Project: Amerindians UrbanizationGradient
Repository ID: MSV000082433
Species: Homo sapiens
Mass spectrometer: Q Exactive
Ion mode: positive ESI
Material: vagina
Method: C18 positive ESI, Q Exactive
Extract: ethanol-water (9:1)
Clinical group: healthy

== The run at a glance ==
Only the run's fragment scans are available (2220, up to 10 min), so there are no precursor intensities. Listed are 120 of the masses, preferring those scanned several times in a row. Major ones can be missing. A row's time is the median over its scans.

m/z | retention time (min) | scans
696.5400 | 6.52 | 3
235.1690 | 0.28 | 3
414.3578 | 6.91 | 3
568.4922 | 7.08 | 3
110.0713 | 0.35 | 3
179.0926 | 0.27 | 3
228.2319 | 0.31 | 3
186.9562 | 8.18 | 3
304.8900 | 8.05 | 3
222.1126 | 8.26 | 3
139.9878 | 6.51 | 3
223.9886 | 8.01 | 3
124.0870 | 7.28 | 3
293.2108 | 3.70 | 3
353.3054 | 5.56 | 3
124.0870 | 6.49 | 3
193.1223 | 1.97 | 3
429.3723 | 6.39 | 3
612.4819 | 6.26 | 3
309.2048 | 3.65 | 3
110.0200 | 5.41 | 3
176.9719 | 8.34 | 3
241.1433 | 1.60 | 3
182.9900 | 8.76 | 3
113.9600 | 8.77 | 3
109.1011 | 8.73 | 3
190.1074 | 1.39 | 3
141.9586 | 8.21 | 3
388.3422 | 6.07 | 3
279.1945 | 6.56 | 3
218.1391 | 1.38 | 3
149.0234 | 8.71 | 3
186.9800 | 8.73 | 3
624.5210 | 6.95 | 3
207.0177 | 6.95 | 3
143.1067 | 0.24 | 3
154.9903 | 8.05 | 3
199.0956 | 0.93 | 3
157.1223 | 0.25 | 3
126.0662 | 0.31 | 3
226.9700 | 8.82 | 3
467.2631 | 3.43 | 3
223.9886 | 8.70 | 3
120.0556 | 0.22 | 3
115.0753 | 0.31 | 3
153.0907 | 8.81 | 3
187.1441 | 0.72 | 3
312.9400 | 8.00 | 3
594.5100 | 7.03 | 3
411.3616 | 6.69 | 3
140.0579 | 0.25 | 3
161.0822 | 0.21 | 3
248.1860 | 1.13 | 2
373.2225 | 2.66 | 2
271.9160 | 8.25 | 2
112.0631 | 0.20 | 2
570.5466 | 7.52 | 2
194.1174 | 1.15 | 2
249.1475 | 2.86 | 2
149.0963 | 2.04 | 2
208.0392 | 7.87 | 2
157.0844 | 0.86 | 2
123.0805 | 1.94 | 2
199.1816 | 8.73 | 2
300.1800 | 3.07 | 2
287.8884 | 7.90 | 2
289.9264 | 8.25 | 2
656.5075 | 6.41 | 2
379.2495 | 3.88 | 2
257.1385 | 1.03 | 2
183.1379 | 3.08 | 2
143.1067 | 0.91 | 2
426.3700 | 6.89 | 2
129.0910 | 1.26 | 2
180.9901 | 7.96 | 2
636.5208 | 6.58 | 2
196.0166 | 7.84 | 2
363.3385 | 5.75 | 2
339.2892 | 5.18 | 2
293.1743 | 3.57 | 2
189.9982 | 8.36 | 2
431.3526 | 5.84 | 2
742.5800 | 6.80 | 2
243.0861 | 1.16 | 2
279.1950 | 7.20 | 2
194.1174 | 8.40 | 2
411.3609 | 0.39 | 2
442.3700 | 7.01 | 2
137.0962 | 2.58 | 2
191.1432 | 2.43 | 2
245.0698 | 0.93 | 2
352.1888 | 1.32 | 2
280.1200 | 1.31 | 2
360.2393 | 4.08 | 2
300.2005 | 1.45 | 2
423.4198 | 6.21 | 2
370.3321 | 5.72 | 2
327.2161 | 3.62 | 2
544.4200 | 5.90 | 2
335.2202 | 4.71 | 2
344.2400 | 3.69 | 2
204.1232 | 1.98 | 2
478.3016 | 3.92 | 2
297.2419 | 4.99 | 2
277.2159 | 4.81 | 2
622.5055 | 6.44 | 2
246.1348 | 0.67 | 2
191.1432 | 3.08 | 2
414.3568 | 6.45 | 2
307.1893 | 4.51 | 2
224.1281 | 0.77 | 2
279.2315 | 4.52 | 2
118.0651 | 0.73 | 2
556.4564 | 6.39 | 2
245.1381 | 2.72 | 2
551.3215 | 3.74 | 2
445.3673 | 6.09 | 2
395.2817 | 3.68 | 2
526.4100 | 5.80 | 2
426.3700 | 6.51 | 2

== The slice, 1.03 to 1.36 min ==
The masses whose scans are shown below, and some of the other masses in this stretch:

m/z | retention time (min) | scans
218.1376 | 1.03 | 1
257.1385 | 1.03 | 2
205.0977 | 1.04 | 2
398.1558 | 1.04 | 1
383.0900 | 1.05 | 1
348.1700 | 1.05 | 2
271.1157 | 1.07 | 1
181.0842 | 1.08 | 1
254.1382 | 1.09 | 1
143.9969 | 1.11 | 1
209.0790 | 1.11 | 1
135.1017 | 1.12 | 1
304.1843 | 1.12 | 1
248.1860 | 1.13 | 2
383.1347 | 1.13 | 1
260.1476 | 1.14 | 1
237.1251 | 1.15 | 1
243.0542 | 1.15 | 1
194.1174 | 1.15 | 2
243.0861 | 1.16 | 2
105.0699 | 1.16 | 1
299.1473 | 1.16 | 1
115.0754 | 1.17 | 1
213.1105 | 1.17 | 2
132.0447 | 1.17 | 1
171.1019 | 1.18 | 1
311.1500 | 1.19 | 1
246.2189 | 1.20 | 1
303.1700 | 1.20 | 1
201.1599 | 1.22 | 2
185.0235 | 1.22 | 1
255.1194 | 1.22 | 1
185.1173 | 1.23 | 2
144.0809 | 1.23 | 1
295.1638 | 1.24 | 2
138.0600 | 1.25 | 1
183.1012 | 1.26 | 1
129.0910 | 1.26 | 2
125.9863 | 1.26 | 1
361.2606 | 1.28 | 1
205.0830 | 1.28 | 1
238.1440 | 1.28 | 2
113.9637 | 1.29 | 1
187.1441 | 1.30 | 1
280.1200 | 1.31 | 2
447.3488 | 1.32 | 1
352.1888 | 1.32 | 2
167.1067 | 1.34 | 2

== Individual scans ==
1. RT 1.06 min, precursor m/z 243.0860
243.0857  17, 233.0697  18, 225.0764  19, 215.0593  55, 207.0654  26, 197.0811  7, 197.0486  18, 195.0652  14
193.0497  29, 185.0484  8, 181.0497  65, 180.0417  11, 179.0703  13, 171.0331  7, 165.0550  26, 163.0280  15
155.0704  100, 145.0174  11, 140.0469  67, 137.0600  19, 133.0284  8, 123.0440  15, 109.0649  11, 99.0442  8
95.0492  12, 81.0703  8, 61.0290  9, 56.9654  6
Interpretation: Likely formula C11H14O6 ([M+H]+, ion C11H15O6+). Estimated probability 0.97.
Candidates for C11H14O6 [M+H]+, with the chance of each: 2,3-dihydroxy-1-(4-hydroxy-3,5-dimethoxyphenyl)propan-1-one, COc1cc(C(=O)C(O)CO)cc(OC)c1O: 48% | methyl 2-hydroxy-2-(4-hydroxy-3,5-dimethoxyphenyl)acetate, COC(=O)C(O)c1cc(OC)c(O)c(OC)c1: 4% | other: 48%
Peaks: m/z 61.0290 C2H5O2+ | m/z 81.0703 C6H9+ | m/z 95.0492 C6H7O+ | m/z 99.0442 C5H7O2+ | m/z 109.0649 C7H9O+ | m/z 123.0440 C7H7O2+ | m/z 133.0284 C8H5O2+ | m/z 137.0600 C8H9O2+ | m/z 140.0469 C7H8O3+• | m/z 155.0704 C8H11O3+ | m/z 165.0550 C9H9O3+ | m/z 179.0703 C10H11O3+ | m/z 180.0417 C9H8O4+• | m/z 181.0497 C9H9O4+ | m/z 193.0497 C10H9O4+ | m/z 195.0652 C10H11O4+ | m/z 197.0811 C10H13O4+ | m/z 207.0654 C11H11O4+ | m/z 225.0764 C11H13O5+ | m/z 243.0857 C11H15O6+ (precursor)

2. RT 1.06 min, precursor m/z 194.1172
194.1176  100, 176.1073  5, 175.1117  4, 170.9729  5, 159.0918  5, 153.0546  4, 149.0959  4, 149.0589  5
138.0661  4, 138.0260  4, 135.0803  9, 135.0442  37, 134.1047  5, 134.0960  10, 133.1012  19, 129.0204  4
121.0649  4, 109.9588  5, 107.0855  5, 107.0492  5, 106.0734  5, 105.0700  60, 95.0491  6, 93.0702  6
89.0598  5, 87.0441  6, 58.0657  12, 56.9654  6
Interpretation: Composition C11H16NO2+; not identified further. Estimated probability 1.00.
Peaks: m/z 58.0657 C3H8N+ | m/z 87.0441 C4H7O2+ | m/z 93.0702 C7H9+ | m/z 95.0491 C6H7O+ | m/z 105.0700 C8H9+ | m/z 107.0492 C7H7O+ | m/z 107.0855 C8H11+ | m/z 121.0649 C8H9O+ | m/z 134.0960 C9H12N+ | m/z 135.0442 C8H7O2+ | m/z 135.0803 C9H11O+ | m/z 149.0959 C10H13O+ | m/z 176.1073 C11H14NO+ | m/z 194.1176 C11H16NO2+ (precursor)

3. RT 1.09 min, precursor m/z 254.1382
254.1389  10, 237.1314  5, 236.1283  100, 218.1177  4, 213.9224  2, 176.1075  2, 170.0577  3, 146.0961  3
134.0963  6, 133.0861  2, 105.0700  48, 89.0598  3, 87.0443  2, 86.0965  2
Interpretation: Likely formula C13H19NO4 ([M+H]+, ion C13H20NO4+). Estimated probability 0.97.
Peaks: m/z 105.0700 C8H9+ | m/z 134.0963 C9H12N+ | m/z 236.1283 C13H18NO3+ | m/z 254.1389 C13H20NO4+ (precursor)

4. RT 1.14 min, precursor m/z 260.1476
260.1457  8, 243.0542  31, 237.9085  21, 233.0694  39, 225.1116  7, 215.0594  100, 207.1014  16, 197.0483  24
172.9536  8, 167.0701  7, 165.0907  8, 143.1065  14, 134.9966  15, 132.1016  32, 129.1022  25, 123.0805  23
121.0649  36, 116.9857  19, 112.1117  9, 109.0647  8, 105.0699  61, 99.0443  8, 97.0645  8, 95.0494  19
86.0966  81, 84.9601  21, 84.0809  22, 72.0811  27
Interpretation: Low-mass fragments fit 112.1117 C7H14N+, 105.0699 C8H9+, 99.0443 C5H7O2+, 95.0494 C6H7O+, 86.0966 C5H12N+, 84.0809 C5H10N+, 72.0811 C4H10N+.

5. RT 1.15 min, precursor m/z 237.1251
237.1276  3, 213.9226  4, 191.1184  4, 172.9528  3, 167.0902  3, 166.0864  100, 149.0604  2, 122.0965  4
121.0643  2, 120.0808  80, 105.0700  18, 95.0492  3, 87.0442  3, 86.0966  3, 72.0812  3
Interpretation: Likely formula C12H16N2O3 ([M+H]+, ion C12H17N2O3+). Estimated probability 0.97.
Candidates for C12H16N2O3 [M+H]+, with the chance of each: Ala-phe, CC(N)C(=O)NC(Cc1ccccc1)C(=O)O: 30% | other: 70%
Peaks: m/z 105.0700 C8H9+ | m/z 120.0808 C8H10N+ | m/z 166.0864 C9H12NO2+ | m/z 191.1184 C11H15N2O+

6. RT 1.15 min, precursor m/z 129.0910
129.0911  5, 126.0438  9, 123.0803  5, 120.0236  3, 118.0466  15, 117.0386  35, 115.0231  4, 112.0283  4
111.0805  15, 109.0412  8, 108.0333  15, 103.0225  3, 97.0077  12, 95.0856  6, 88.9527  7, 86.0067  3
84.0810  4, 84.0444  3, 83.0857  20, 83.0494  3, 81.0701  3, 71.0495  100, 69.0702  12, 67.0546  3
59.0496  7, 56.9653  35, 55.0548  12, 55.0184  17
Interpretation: Likely formula C7H12O2 ([M+H]+, ion C7H13O2+). Estimated probability 0.93.
Peaks: m/z 55.0184 C3H3O+ | m/z 55.0548 C4H7+ | m/z 59.0496 C3H7O+ | m/z 69.0702 C5H9+ | m/z 71.0495 C4H7O+ | m/z 83.0857 C6H11+ | m/z 111.0805 C7H11O+ | m/z 129.0911 C7H13O2+ (precursor)

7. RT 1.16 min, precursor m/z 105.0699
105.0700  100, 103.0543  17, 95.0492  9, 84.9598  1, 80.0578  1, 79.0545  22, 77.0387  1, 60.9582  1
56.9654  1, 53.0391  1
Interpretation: Composition C8H9+; not identified further.

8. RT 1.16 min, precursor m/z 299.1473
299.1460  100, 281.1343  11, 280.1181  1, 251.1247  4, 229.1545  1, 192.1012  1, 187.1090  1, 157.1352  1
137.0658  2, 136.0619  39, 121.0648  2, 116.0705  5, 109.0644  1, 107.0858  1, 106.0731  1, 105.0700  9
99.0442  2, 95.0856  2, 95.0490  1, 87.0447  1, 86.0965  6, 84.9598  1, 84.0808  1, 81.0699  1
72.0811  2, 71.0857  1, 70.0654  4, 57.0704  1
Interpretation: Low-mass fragments fit 136.0619 C5H6N5+, 116.0705 C5H10NO2+, 105.0700 C8H9+, 86.0965 C5H12N+, 70.0654 C4H8N+. Candidate ion formulas, none certain: C11H19N6O4+ 0.36.

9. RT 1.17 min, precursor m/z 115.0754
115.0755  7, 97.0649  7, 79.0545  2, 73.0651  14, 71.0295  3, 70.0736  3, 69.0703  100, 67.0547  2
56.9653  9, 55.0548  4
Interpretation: Likely formula C6H10O2 ([M+H]+, ion C6H11O2+). Estimated probability 0.97.
Candidates for C6H10O2 [M+H]+, with the chance of each: Caprolactone, O=C1CCCCCO1: 27% | 5-Hexanolide, CC1CCCC(=O)O1: 5% | Gamma-Caprolactone, CCC1CCC(=O)O1: 4% | other: 64%
Peaks: m/z 69.0703 C5H9+ | m/z 73.0651 C4H9O+ | m/z 97.0649 C6H9O+ | m/z 115.0755 C6H11O2+ (precursor)

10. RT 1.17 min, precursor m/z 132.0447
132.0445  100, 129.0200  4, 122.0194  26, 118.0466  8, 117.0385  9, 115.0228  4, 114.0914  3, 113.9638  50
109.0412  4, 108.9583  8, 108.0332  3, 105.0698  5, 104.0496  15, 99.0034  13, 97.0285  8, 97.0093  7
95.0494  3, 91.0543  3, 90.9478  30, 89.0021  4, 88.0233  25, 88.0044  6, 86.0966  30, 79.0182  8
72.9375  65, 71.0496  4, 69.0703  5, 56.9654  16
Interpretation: Best ion formula, uncertain: C8H6NO+. The call may need more than this one scan. Some main peaks are unassigned, so the spectrum may be mixed.

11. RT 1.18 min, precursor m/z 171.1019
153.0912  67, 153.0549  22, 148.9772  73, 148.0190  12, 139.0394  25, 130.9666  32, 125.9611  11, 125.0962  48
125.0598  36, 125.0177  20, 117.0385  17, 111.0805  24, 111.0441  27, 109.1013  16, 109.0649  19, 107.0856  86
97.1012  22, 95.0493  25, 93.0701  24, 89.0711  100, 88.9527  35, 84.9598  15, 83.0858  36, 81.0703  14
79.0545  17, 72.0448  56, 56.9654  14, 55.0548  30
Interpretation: Likely formula C9H14O3 ([M+H]+, ion C9H15O3+). Estimated probability 0.95.
Peaks: m/z 55.0548 C4H7+ | m/z 79.0545 C6H7+ | m/z 81.0703 C6H9+ | m/z 83.0858 C6H11+ | m/z 93.0701 C7H9+ | m/z 95.0493 C6H7O+ | m/z 97.1012 C7H13+ | m/z 107.0856 C8H11+ | m/z 109.0649 C7H9O+ | m/z 109.1013 C8H13+ | m/z 111.0441 C6H7O2+ | m/z 111.0805 C7H11O+ | m/z 125.0598 C7H9O2+ | m/z 153.0912 C9H13O2+

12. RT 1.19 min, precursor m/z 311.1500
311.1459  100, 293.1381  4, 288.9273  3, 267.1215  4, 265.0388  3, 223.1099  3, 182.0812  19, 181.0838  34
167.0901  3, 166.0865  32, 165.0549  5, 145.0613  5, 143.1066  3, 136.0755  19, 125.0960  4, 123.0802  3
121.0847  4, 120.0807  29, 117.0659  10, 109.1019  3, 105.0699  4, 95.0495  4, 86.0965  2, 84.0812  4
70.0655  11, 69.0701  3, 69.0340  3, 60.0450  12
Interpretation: Low-mass fragments fit 145.0613 C5H9N2O3+, 120.0807 C8H10N+, 117.0659 C4H9N2O2+, 109.1019 C8H13+, 105.0699 C8H9+, 95.0495 C6H7O+, 86.0965 C5H12N+, 84.0812 C5H10N+, 70.0655 C4H8N+, 69.0701 C5H9+, 69.0340 C4H5O+, 60.0450 C2H6NO+.

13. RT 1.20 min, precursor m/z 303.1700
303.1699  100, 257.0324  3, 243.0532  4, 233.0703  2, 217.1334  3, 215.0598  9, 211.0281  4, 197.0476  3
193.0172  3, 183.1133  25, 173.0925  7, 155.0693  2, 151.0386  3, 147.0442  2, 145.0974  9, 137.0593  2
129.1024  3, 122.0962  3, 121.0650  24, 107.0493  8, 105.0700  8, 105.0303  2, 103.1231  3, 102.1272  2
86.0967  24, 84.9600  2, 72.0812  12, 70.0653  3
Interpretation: Best ion formula, uncertain: C17H23N2O3+. Estimated probability 0.83.
Peaks: m/z 70.0653 C4H8N+ | m/z 72.0812 C4H10N+ | m/z 86.0967 C5H12N+ | m/z 102.1272 C6H16N+ | m/z 103.1231 C5H15N2+ | m/z 105.0303 C2H5N2O3+ | m/z 105.0700 C8H9+ | m/z 107.0493 C7H7O+ | m/z 121.0650 C8H9O+ | m/z 122.0962 C8H12N+ | m/z 129.1024 C6H13N2O+ | m/z 137.0593 C8H9O2+ | m/z 145.0974 C6H13N2O2+ | m/z 147.0442 C9H7O2+ | m/z 151.0386 C8H7O3+ | m/z 173.0925 C7H13N2O3+ | m/z 183.1133 C9H15N2O2+ | m/z 217.1334 C13H17N2O+ | m/z 303.1699 C17H23N2O3+ (precursor)

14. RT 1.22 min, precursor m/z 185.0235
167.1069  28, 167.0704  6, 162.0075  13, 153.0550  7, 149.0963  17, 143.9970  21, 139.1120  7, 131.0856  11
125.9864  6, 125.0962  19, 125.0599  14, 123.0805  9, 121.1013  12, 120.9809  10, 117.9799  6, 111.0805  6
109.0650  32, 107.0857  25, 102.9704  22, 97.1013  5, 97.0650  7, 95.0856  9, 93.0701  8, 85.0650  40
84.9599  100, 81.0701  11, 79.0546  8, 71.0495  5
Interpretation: Reads as calcium adduct ion (CaC6H8N3Na+). A better scan would help confirm this. Estimated probability 0.72.

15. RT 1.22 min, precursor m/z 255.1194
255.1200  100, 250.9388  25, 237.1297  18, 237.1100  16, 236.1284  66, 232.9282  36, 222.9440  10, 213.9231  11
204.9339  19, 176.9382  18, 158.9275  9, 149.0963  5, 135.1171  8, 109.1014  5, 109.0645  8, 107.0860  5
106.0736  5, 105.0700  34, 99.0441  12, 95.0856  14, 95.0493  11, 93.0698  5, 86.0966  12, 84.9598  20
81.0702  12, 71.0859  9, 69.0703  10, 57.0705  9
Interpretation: Precursor loses H2O to 237.1100. Low-mass fragments fit 109.1014 C8H13+, 105.0700 C8H9+, 99.0441 C5H7O2+, 95.0856 C7H11+, 93.0698 C7H9+, 81.0702 C6H9+, 71.0859 C5H11+, 69.0703 C5H9+, 57.0705 C4H9+.

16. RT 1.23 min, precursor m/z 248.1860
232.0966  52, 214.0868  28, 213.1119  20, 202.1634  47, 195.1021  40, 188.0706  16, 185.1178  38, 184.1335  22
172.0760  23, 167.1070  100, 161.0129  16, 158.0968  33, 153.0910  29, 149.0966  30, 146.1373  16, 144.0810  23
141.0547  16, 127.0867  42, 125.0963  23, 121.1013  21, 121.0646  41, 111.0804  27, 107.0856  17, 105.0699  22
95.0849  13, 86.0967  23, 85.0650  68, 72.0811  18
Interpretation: Best ion formula, uncertain: C12H26NO4+. Estimated probability 0.55.
Peaks: m/z 85.0650 C5H9O+ | m/z 95.0849 C7H11+ | m/z 105.0699 C8H9+ | m/z 107.0856 C8H11+ | m/z 111.0804 C7H11O+ | m/z 121.0646 C8H9O+ | m/z 149.0966 C10H13O+ | m/z 153.0910 C9H13O2+ | m/z 167.1070 C10H15O2+ | m/z 184.1335 C10H18NO2+ | m/z 185.1178 C10H17O3+

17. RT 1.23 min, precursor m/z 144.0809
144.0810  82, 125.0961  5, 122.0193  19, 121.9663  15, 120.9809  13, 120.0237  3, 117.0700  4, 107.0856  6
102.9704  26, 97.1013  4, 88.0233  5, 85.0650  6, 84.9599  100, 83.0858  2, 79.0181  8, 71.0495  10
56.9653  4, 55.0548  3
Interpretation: Best ion formula, uncertain: C10H10N+. Some main peaks are unassigned, so the spectrum may be mixed.

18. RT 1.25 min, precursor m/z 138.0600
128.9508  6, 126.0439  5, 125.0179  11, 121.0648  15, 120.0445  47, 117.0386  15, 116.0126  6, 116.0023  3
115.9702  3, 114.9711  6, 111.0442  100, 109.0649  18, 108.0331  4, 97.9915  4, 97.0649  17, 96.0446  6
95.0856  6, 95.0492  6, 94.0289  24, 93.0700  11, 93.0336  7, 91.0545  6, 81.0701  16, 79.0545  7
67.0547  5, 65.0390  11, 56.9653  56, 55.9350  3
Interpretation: Unknown.

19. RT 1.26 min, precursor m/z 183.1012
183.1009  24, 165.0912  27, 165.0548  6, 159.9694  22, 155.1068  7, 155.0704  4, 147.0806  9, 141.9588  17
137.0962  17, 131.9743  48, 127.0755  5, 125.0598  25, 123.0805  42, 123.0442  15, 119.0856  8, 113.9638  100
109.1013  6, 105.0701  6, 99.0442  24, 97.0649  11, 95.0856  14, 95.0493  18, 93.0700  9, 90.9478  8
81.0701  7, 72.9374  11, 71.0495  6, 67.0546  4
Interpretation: Composition C10H15O3+; not identified further. May be an in-source fragment.

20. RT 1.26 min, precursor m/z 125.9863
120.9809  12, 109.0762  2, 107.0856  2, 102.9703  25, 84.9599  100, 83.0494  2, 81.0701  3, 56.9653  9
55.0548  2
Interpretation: Reads as calcium adduct ion (CaC3H4NO2+). Estimated probability 0.65.

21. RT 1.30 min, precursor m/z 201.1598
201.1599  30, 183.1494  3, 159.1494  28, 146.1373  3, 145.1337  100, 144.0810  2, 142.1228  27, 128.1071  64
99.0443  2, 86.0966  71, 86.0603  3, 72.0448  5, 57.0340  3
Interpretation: Level 2: C10H20N2O2 | [M+H]+ | CCC(=O)NCCCCCNC(C)=O.
Peaks: m/z 57.0340 C3H5O+ | m/z 72.0448 C3H6NO+ | m/z 86.0603 C4H8NO+ | m/z 86.0966 C5H12N+ | m/z 128.1071 C7H14NO+ | m/z 142.1228 C8H16NO+ (*CCCCCNC(=O)CC) | m/z 145.1337 C7H17N2O+ (*NCCCCCNC(C)=O) | m/z 159.1494 C8H19N2O+ | m/z 183.1494 C10H19N2O+ | m/z 201.1599 C10H21N2O2+ (precursor)

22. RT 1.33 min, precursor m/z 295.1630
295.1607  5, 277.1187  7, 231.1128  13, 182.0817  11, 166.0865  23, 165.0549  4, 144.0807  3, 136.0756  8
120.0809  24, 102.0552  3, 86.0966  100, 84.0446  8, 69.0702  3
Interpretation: Low-mass fragments fit 86.0966 C5H12N+, 84.0446 C4H6NO+.

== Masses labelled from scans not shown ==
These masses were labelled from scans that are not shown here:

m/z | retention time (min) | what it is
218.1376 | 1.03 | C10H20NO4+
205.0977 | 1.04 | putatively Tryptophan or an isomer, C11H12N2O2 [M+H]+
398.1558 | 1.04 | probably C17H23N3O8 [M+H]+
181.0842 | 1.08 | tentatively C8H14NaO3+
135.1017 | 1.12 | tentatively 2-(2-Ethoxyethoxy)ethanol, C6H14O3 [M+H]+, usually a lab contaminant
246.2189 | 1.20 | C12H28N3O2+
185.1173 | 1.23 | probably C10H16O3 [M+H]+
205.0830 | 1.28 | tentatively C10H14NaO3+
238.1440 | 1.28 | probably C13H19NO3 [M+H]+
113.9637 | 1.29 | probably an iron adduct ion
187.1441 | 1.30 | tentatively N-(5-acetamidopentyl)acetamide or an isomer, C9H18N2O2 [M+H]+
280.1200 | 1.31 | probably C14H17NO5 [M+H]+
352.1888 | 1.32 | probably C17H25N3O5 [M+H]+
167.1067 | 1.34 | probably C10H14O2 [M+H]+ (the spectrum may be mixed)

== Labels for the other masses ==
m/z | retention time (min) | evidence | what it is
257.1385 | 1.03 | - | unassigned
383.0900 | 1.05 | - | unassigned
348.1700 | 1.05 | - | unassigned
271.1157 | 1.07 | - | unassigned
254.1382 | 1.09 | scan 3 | probably C13H19NO4 [M+H]+
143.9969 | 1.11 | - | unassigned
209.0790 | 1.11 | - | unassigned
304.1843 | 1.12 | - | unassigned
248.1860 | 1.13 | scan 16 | tentatively C12H26NO4+
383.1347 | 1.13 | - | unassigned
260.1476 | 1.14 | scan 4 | unassigned
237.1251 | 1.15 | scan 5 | probably C12H16N2O3 [M+H]+
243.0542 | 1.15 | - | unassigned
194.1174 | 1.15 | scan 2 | C11H16NO2+
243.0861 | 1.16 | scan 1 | probably C11H14O6 [M+H]+
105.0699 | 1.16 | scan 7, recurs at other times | probably C8H9+ (perhaps background, or a peak's tail)
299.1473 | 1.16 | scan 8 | unassigned
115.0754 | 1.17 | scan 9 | probably C6H10O2 [M+H]+
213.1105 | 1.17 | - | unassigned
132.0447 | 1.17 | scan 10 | tentatively C8H6NO+ (the spectrum may be mixed)
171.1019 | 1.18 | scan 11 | probably C9H14O3 [M+H]+
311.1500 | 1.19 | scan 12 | unassigned
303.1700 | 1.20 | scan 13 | tentatively C17H23N2O3+
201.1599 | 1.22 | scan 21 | putatively CCC(=O)NCCCCCNC(C)=O, C10H20N2O2 [M+H]+
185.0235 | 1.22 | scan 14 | probably a calcium adduct ion
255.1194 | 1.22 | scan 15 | unassigned
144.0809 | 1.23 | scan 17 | tentatively C10H10N+ (the spectrum may be mixed)
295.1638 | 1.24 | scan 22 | unassigned
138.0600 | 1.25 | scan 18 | unassigned
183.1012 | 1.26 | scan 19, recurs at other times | probably C10H15O3+ (perhaps background, or a peak's tail)
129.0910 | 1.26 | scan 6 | probably C7H12O2 [M+H]+
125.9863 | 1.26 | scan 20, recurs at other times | probably a calcium adduct ion (perhaps background, or a peak's tail)
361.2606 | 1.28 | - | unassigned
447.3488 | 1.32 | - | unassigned